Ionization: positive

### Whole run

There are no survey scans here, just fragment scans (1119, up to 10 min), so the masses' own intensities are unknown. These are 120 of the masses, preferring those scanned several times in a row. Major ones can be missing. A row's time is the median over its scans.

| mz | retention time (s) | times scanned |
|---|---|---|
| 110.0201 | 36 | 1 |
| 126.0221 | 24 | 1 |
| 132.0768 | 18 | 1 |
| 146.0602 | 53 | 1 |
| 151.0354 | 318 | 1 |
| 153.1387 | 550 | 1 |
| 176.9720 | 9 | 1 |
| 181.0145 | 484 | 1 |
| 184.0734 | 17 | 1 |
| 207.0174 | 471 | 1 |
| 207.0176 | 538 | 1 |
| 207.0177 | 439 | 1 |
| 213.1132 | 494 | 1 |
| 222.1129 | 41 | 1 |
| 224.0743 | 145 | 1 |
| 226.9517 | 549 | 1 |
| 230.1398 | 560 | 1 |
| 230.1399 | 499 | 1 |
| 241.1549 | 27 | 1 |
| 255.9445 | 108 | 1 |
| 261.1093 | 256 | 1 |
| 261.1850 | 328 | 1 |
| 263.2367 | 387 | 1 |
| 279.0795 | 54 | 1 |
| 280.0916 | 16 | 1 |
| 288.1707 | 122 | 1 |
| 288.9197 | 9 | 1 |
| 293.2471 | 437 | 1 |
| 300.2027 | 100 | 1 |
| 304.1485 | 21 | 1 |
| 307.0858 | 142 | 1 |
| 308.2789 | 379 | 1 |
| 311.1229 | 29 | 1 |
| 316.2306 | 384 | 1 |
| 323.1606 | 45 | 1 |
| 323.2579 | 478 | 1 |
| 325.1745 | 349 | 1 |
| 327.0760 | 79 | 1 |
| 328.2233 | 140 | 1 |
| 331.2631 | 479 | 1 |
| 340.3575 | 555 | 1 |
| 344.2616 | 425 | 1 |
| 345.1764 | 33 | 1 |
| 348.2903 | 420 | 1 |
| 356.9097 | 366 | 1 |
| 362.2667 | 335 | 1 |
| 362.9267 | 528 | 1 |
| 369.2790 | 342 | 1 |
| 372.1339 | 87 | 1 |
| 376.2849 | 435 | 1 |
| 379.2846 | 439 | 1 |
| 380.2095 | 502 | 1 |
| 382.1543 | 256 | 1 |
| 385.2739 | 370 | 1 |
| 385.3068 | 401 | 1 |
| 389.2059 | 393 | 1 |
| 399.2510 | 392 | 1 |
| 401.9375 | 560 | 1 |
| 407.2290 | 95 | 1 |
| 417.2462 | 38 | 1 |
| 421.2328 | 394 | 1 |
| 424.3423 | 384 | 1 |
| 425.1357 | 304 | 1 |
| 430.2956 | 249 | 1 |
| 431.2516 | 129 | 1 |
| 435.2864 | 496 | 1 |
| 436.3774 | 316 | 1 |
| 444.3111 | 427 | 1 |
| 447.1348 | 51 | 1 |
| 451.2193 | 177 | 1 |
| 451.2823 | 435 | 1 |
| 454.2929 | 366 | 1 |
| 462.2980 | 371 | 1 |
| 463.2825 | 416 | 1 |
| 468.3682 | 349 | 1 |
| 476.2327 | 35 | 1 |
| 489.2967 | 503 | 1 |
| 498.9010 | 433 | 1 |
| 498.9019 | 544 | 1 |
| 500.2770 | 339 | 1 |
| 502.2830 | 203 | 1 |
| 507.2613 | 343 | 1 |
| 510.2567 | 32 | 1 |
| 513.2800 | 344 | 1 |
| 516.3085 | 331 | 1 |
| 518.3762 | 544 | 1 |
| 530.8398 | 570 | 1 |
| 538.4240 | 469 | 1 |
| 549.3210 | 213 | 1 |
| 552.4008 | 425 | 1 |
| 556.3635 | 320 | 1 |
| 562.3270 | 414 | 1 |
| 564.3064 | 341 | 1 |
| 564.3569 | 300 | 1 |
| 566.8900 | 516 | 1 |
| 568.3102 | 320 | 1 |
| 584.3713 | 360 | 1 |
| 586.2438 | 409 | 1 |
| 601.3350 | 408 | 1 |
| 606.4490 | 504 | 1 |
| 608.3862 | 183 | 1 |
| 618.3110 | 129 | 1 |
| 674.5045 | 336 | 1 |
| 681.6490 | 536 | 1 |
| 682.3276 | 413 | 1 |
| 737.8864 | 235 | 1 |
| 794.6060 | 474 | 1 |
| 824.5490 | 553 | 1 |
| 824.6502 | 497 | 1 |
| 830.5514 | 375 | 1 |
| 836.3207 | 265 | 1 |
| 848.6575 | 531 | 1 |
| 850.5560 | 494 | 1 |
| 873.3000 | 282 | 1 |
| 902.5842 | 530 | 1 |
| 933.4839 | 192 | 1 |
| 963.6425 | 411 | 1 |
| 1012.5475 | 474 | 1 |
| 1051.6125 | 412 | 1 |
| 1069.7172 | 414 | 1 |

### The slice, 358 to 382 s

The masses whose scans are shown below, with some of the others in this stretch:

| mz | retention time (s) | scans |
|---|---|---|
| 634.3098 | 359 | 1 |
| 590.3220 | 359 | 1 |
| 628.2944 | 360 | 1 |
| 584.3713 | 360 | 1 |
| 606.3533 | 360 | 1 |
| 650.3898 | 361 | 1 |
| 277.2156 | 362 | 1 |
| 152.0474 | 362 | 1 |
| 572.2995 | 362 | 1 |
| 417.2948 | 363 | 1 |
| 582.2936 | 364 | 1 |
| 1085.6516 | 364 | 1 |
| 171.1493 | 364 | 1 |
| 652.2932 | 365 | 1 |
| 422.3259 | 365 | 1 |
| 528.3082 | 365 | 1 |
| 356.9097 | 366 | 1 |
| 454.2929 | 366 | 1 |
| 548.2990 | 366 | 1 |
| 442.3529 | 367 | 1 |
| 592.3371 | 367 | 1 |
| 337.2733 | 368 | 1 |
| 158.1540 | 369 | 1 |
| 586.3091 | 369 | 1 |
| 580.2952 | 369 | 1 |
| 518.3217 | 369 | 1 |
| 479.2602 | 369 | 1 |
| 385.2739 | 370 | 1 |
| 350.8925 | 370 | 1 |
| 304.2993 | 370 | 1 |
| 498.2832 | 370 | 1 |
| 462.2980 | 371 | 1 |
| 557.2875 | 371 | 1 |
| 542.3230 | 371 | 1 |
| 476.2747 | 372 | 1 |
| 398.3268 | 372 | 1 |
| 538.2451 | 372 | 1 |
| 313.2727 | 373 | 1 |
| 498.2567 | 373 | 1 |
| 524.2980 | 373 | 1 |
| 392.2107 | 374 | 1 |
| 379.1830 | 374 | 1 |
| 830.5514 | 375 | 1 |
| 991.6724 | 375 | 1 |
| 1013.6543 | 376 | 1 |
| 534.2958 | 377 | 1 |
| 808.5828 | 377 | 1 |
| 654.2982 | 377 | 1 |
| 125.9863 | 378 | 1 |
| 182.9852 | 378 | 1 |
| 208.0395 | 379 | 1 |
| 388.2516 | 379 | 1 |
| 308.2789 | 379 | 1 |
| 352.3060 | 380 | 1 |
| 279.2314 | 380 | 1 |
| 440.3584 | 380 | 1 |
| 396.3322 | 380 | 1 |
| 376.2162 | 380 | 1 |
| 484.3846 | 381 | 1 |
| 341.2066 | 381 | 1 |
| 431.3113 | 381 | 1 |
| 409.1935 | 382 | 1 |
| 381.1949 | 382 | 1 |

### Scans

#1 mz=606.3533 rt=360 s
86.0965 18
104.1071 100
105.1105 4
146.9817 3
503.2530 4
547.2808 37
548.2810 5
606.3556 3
A weak lead: LPC 23:5, C31H54NO7P, [M+Na]+.
Fragment ions: m/z 86.0965 C5H12N+; m/z 104.1071 C5H14NO+; m/z 547.2808 C28H45NaO7P+ (loss of C3H9N); m/z 606.3556 precursor

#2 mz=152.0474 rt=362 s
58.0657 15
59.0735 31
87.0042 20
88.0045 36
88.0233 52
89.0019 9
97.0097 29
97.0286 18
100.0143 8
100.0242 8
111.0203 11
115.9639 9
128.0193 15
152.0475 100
Small ions: 97.0286 C5H5O2+, 58.0657 C3H8N+.

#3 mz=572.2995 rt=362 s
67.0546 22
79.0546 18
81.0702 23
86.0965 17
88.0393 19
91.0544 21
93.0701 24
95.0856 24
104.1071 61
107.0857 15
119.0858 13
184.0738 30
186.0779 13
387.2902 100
A weak lead: LPS 22:5, C28H46NO9P, [M+H]+.
Fragment ions: m/z 67.0546 C5H7+; m/z 79.0546 C6H7+; m/z 81.0702 C6H9+; m/z 86.0965 C5H12N+; m/z 88.0393 C3H6NO2+; m/z 91.0544 C7H7+; m/z 93.0701 C7H9+; m/z 95.0856 C7H11+; m/z 104.1071 C5H14NO+; m/z 107.0857 C8H11+; m/z 119.0858 C9H11+; m/z 184.0738 C5H15NO4P+; m/z 387.2902 C25H39O3+

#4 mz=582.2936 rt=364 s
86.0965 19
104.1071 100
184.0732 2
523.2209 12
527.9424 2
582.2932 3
A weak lead: LPC 20:4, C28H50NO7P, [M+K]+. A better scan would help confirm this.
Fragment ions: m/z 86.0965 C5H12N+; m/z 104.1071 C5H14NO+; m/z 523.2209 C25H41KO7P+ (loss of C3H9N); m/z 582.2932 precursor

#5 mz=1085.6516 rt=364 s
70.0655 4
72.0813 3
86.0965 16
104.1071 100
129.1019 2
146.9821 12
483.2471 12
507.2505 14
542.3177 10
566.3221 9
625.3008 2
Best ion formula, uncertain: C54H100N2NaO14P2+.
Fragment ions: m/z 86.0965 C5H12N+; m/z 104.1071 C5H14NO+; m/z 146.9821 C2H5NaO4P+

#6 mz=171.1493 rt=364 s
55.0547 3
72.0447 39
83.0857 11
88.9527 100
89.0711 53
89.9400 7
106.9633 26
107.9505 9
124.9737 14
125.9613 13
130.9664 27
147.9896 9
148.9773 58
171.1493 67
The ion is C9H19N2O+. A better scan would help confirm this. Some main peaks are unassigned, so the spectrum may be mixed.

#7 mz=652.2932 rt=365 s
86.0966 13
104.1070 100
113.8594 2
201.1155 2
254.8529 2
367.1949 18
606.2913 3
Small ions: 104.1070 C5H14NO+, 86.0966 C5H12N+. Commonly read as 104.1070 (choline), though other structures fit.

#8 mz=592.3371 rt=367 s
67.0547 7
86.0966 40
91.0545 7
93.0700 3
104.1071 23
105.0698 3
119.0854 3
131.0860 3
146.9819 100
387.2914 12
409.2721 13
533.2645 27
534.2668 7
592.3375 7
Likely the lipid LPC 22:5 (C30H52NO7P, [M+Na]+).
Fragment ions: m/z 67.0547 C5H7+; m/z 86.0966 C5H12N+; m/z 91.0545 C7H7+; m/z 104.1071 C5H14NO+; m/z 146.9819 C2H5NaO4P+; m/z 387.2914 C25H39O3+; m/z 533.2645 C27H43NaO7P+ (loss of C3H9N); m/z 592.3375 precursor

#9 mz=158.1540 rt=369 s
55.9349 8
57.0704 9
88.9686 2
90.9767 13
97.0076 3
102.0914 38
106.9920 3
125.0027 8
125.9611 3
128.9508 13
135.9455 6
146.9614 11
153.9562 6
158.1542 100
C9H20NO+; most likely C9H19NO as [M+H]+. No structure assigned.

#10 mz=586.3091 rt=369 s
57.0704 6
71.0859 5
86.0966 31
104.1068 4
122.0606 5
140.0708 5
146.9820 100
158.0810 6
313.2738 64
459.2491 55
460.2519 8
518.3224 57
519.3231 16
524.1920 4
Small ions: 140.0708 C7H10NO2+, 122.0606 C7H8NO+, 86.0966 C5H12N+, 71.0859 C5H11+, 57.0704 C4H9+. Commonly read as 86.0966 (leucine or isoleucine immonium), though other structures fit.

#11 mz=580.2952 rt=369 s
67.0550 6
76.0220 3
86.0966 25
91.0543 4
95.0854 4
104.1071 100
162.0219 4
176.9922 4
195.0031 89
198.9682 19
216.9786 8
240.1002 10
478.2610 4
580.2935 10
Small ions: 104.1071 C5H14NO+, 86.0966 C5H12N+, 67.0550 C5H7+. Commonly read as 104.1071 (choline), 86.0966 (leucine or isoleucine immonium), though other structures fit.

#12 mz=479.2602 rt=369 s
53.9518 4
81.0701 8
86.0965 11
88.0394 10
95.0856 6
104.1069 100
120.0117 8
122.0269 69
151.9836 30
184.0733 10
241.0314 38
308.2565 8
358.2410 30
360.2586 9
Tentatively CCCCCCCCCCCCCCCC(=O)NC(CSSCC(N)C(=O)O)C(=O)O or a related isomer (C22H42N2O5S2, [M+H]+). Likely class: Carboxylic acids and derivatives. A better scan would help confirm this.
Fragment ions: m/z 81.0701 C6H9+; m/z 86.0965 C5H12N+; m/z 88.0394 C3H6NO2+; m/z 95.0856 C7H11+; m/z 104.1069 C5H14NO+; m/z 120.0117 C3H6NO2S+; m/z 122.0269 C3H8NO2S+; m/z 151.9836 C3H6NO2S2+; m/z 358.2410 C19H36NO3S+; m/z 360.2586 C19H38NO3S+

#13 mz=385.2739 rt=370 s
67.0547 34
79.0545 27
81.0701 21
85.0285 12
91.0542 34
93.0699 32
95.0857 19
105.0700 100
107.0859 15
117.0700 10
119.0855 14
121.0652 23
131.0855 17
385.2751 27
Best ion formula, uncertain: C25H37O3+.
Fragment ions: m/z 67.0547 C5H7+; m/z 79.0545 C6H7+; m/z 81.0701 C6H9+; m/z 85.0285 C4H5O2+; m/z 91.0542 C7H7+; m/z 93.0699 C7H9+; m/z 95.0857 C7H11+; m/z 105.0700 C8H9+; m/z 107.0859 C8H11+; m/z 117.0700 C9H9+; m/z 119.0855 C9H11+; m/z 121.0652 C8H9O+; m/z 131.0855 C10H11+; m/z 385.2751 precursor

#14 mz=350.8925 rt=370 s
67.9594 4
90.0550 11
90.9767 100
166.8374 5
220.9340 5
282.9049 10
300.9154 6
Likely inorganic or metal-containing ion.

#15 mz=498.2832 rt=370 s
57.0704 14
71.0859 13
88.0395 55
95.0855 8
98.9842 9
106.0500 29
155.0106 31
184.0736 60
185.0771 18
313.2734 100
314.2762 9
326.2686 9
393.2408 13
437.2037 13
A weak lead: LPS 16:0, C22H44NO9P, [M+H]+.
Fragment ions: m/z 57.0704 C4H9+; m/z 71.0859 C5H11+; m/z 88.0395 C3H6NO2+; m/z 95.0855 C7H11+; m/z 98.9842 H4O4P+; m/z 106.0500 C3H8NO3+; m/z 155.0106 C3H8O5P+; m/z 184.0736 C5H15NO4P+; m/z 313.2734 C19H37O3+; m/z 326.2686 C19H36NO3+; m/z 393.2408 C19H38O6P+

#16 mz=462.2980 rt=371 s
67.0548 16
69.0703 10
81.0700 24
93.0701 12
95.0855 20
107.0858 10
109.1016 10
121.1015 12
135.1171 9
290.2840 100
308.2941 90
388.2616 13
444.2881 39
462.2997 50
Likely the lipid LPE O-18:3 (C23H44NO6P, [M+H]+).
Fragment ions: m/z 67.0548 C5H7+; m/z 69.0703 C5H9+; m/z 81.0700 C6H9+; m/z 93.0701 C7H9+; m/z 95.0855 C7H11+; m/z 107.0858 C8H11+; m/z 109.1016 C8H13+; m/z 121.1015 C9H13+; m/z 135.1171 C10H15+; m/z 290.2840 C20H36N+; m/z 308.2941 C20H38NO+; m/z 388.2616 C20H39NO4P+ (loss of C3H6O2); m/z 444.2881 C23H43NO5P+ (loss of H2O); m/z 462.2997 precursor

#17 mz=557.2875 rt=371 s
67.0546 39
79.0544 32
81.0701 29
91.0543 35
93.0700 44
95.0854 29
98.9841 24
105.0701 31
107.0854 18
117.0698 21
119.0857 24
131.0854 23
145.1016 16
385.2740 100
A weak lead: LPG 22:6, C28H45O9P, [M+H]+.
Fragment ions: m/z 67.0546 C5H7+; m/z 79.0544 C6H7+; m/z 81.0701 C6H9+; m/z 91.0543 C7H7+; m/z 93.0700 C7H9+; m/z 95.0854 C7H11+; m/z 98.9841 H4O4P+; m/z 105.0701 C8H9+; m/z 107.0854 C8H11+; m/z 117.0698 C9H9+; m/z 119.0857 C9H11+; m/z 131.0854 C10H11+; m/z 145.1016 C11H13+; m/z 385.2740 C25H37O3+

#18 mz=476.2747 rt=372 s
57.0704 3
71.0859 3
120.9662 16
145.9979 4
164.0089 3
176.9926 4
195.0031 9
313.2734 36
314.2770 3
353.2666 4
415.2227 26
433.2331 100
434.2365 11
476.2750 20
C21H44NO7P, seen as [M+Na]+: LPE 16:0. Compound class: lysophosphatidylethanolamine.
Fragment ions: m/z 57.0704 C4H9+; m/z 71.0859 C5H11+; m/z 145.9979 C2H6NNaO3P+; m/z 164.0089 C2H8NNaO4P+; m/z 176.9926 C3H7NaO5P+; m/z 195.0031 C3H9NaO6P+; m/z 313.2734 C19H37O3+; m/z 353.2666 C19H38NaO4+; m/z 415.2227 C19H37NaO6P+ (loss of C2H7NO); m/z 433.2331 C19H39NaO7P+ (loss of C2H5N); m/z 476.2750 precursor

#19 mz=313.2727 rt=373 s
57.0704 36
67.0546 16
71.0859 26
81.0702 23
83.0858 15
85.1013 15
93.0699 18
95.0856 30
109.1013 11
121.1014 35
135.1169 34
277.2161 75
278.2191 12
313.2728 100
Best ion formula, uncertain: C19H37O3+. Possibly formed in the source.
Fragment ions: m/z 57.0704 C4H9+; m/z 67.0546 C5H7+; m/z 71.0859 C5H11+; m/z 81.0702 C6H9+; m/z 83.0858 C6H11+; m/z 85.1013 C6H13+; m/z 93.0699 C7H9+; m/z 95.0856 C7H11+; m/z 109.1013 C8H13+; m/z 121.1014 C9H13+; m/z 135.1169 C10H15+; m/z 313.2728 precursor

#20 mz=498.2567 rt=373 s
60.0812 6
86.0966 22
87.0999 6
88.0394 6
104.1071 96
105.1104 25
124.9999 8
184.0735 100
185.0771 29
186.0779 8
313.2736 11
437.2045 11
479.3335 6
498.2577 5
Appears at about the same time as scan 18, and the two masses fit one molecule, C21H44NO7P, as [M+Na]+ there and [M+2Na-H]+ here. Going by this scan only: Small ions: 104.1071 C5H14NO+, 88.0394 C3H6NO2+, 86.0966 C5H12N+, 60.0812 C3H10N+. Commonly read as 104.1071 (choline), though other structures fit.

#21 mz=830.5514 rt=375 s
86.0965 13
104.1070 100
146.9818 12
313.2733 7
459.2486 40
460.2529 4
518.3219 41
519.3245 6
Tentatively CCCCCCCCCCCCCCCC(=O)OCC(COP(=O)([O-])OCC[N+](C)(C)C)OC(=O)CCCCCCCC1OOC(CCCCCCCC)O1 or a related isomer (C42H82NO11P, [M+Na]+).
Fragment ions: m/z 86.0965 C5H12N+; m/z 104.1070 C5H14NO+; m/z 146.9818 C2H5NaO4P+; m/z 313.2733 C19H37O3+; m/z 459.2486 C21H41NaO7P+; m/z 518.3219 C24H50NNaO7P+
Candidates for C42H82NO11P [M+Na]+, with the chance of each: CCCCCCCCCCCCCCCC(=O)OCC(COP(=O)([O-])OCC[N+](C)(C)C)OC(=O)CCCCCCCC1OOC(CCCCCCCC)O1, p=38%; other, p=62%

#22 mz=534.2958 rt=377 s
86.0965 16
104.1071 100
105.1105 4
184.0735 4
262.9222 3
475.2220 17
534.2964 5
Likely the lipid LPC 16:0 (C24H50NO7P, [M+K]+).
Fragment ions: m/z 86.0965 C5H12N+; m/z 104.1071 C5H14NO+; m/z 475.2220 C21H41KO7P+ (loss of C3H9N); m/z 534.2964 precursor

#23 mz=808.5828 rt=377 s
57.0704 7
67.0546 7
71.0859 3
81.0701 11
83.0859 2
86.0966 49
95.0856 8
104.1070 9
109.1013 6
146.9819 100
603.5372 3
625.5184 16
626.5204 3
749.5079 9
C44H84NNaO8P+; most likely C44H84NO8P as [M+Na]+. No structure assigned. Likely class: Glycerophospholipids.
Fragment ions: m/z 57.0704 C4H9+; m/z 67.0546 C5H7+; m/z 81.0701 C6H9+; m/z 86.0966 C5H12N+; m/z 95.0856 C7H11+; m/z 104.1070 C5H14NO+; m/z 109.1013 C8H13+; m/z 146.9819 C2H5NaO4P+; m/z 749.5079 C41H75NaO8P+ (loss of C3H9N)

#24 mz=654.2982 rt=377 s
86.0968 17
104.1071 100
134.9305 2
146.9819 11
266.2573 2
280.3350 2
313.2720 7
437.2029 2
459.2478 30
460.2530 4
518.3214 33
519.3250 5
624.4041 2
Small ions: 104.1071 C5H14NO+, 86.0968 C5H12N+. Commonly read as 104.1071 (choline), 86.0968 (leucine or isoleucine immonium), though other structures fit.

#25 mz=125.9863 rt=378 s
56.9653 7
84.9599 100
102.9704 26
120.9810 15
Reads as calcium adduct ion (CaC3H4NO2+).

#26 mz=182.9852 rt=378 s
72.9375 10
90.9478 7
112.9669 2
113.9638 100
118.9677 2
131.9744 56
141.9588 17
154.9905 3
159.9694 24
Likely inorganic or metal-containing ion.

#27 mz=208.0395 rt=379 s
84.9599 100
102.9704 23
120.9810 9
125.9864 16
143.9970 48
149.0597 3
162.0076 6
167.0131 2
Reads as calcium adduct ion (CaC7H10N3O2+).

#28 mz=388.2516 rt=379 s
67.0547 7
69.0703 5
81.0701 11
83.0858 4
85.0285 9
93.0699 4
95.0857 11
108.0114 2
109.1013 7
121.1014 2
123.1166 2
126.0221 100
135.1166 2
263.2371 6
Likely the lipid FA 18:2 amide of taurine (C20H37NO4S, [M+H]+).
Fragment ions: m/z 67.0547 C5H7+; m/z 69.0703 C5H9+; m/z 81.0701 C6H9+; m/z 85.0285 C4H5O2+; m/z 93.0699 C7H9+; m/z 95.0857 C7H11+; m/z 109.1013 C8H13+; m/z 126.0221 C2H8NO3S+; m/z 263.2371 C18H31O+

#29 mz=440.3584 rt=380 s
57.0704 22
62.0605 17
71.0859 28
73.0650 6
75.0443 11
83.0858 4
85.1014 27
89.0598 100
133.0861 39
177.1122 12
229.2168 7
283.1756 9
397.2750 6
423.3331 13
Tentatively CCCCCCCCCCOCCOCCOCCOCCOCCOCCO or a related isomer (C22H46O7, [M+NH4]+). Likely class: Organooxygen compounds.
Fragment ions: m/z 57.0704 C4H9+; m/z 71.0859 C5H11+; m/z 73.0650 C4H9O+; m/z 75.0443 C3H7O2+; m/z 83.0858 C6H11+; m/z 85.1014 C6H13+; m/z 89.0598 C4H9O2+; m/z 133.0861 C6H13O3+; m/z 177.1122 C8H17O4+; m/z 229.2168 C14H29O2+; m/z 283.1756 C12H27O7+; m/z 423.3331 C22H47O7+ (loss of NH3)

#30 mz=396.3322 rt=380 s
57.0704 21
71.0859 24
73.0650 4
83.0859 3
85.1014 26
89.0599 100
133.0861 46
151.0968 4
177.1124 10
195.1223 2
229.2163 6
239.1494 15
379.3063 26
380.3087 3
Tentatively 2-[2-[2-[2-(2-decoxyethoxy)ethoxy]ethoxy]ethoxy]ethanol, CCCCCCCCCCOCCOCCOCCOCCOCCO or a related isomer (C20H42O6, [M+NH4]+). Likely class: Organooxygen compounds.
Fragment ions: m/z 57.0704 C4H9+; m/z 71.0859 C5H11+; m/z 73.0650 C4H9O+; m/z 85.1014 C6H13+; m/z 89.0599 C4H9O2+; m/z 133.0861 C6H13O3+; m/z 177.1124 C8H17O4+; m/z 239.1494 C10H23O6+; m/z 379.3063 C20H43O6+ (loss of NH3)

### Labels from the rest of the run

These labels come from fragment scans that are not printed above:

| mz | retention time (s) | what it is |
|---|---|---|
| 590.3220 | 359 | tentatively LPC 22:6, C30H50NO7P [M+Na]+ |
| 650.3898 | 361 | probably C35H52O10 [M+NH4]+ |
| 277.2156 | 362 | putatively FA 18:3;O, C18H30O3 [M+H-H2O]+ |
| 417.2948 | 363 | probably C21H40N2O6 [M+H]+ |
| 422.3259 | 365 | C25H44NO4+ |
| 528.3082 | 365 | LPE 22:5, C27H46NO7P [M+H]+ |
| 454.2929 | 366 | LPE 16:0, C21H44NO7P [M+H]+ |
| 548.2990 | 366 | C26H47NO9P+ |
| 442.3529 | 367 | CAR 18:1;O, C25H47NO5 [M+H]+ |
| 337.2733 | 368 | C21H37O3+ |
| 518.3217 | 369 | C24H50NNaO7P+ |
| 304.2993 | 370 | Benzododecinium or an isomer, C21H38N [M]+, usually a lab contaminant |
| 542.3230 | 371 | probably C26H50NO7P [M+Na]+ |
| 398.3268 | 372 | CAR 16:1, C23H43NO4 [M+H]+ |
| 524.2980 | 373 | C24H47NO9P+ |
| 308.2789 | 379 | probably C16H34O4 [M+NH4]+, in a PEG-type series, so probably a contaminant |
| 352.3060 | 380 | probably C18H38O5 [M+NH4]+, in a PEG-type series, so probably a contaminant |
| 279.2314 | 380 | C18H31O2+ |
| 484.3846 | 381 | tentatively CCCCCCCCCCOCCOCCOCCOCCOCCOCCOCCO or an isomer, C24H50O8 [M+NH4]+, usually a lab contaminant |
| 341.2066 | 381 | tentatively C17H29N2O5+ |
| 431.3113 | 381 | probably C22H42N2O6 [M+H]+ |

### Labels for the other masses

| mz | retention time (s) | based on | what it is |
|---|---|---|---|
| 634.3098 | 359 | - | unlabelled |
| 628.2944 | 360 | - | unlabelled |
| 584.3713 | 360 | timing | probably [M+H]+ of the molecule that gives 606.3533 (tentatively LPC 23:5) |
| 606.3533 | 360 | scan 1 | tentatively LPC 23:5, C31H54NO7P [M+Na]+ |
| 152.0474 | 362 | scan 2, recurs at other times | unlabelled (perhaps background, or a peak's tail) |
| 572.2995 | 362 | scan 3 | tentatively LPS 22:5, C28H46NO9P [M+H]+ |
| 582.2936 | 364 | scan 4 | tentatively LPC 20:4, C28H50NO7P [M+K]+ |
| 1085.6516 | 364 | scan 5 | tentatively C54H100N2NaO14P2+ |
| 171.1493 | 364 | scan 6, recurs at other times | probably C9H19N2O+ (the spectrum may be mixed) (perhaps background, or a peak's tail) |
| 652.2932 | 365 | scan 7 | unlabelled |
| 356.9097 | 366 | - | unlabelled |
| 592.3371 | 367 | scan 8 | likely LPC 22:5, C30H52NO7P [M+Na]+ |
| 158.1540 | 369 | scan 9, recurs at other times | probably C9H19NO [M+H]+ (perhaps background, or a peak's tail) |
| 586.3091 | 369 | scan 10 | unlabelled |
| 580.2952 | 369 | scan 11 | unlabelled |
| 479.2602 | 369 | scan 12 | tentatively CCCCCCCCCCCCCCCC(=O)NC(CSSCC(N)C(=O)O)C(=O)O or an isomer, C22H42N2O5S2 [M+H]+ |
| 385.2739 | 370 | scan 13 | tentatively C25H37O3+ |
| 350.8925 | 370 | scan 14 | probably an inorganic or metal-containing ion |
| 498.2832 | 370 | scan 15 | tentatively LPS 16:0, C22H44NO9P [M+H]+ |
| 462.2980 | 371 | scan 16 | likely LPE O-18:3, C23H44NO6P [M+H]+ |
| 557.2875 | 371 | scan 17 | tentatively LPG 22:6, C28H45O9P [M+H]+ |
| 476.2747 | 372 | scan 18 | putatively LPE 16:0, C21H44NO7P [M+Na]+ |
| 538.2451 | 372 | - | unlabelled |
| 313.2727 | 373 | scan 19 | tentatively C19H37O3+ |
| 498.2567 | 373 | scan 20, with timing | probably [M+2Na-H]+ of the molecule that gives 476.2747 (putatively LPE 16:0) |
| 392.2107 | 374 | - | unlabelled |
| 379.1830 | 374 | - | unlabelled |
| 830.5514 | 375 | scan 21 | tentatively CCCCCCCCCCCCCCCC(=O)OCC(COP(=O)([O-])OCC[N+](C)(C)C)OC(=O)CCCCCCCC1OOC(CCCCCCCC)O1 or an isomer, C42H82NO11P [M+Na]+ |
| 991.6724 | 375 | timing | probably [2M+H]+ of the molecule that gives 534.2958 (likely LPC 16:0) |
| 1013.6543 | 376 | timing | probably [2M+Na]+ of the molecule that gives 534.2958 (likely LPC 16:0) |
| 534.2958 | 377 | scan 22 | likely LPC 16:0, C24H50NO7P [M+K]+ |
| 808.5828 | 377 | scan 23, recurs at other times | probably C44H84NO8P [M+Na]+ (perhaps background, or a peak's tail) |
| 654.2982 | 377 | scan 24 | unlabelled |
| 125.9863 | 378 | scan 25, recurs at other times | probably a calcium adduct ion (perhaps background, or a peak's tail) |
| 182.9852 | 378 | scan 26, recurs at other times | probably an inorganic or metal-containing ion (perhaps background, or a peak's tail) |
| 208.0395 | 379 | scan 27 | probably a calcium adduct ion |
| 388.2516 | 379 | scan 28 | likely FA 18:2 amide of taurine, C20H37NO4S [M+H]+ |
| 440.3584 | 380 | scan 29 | tentatively CCCCCCCCCCOCCOCCOCCOCCOCCOCCO or an isomer, C22H46O7 [M+NH4]+, usually a lab contaminant |
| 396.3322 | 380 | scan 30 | tentatively 2-[2-[2-[2-(2-decoxyethoxy)ethoxy]ethoxy]ethoxy]ethanol or an isomer, C20H42O6 [M+NH4]+, usually a lab contaminant |
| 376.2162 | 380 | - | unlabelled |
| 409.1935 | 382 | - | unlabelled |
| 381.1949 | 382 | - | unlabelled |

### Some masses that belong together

- At 360 s, 2 masses probably come from one molecule, tentatively LPC 23:5 (C31H54NO7P): 606.3533 [M+Na]+ and 584.3713 [M+H]+.
- At 372 s, 2 masses probably come from one molecule, putatively LPE 16:0 (C21H44NO7P): 476.2747 [M+Na]+ and 498.2567 [M+2Na-H]+.
- At 377 s, 3 masses probably come from one molecule, likely LPC 16:0 (C24H50NO7P): 534.2958 [M+K]+, 991.6724 [2M+H]+ and 1013.6543 [2M+Na]+.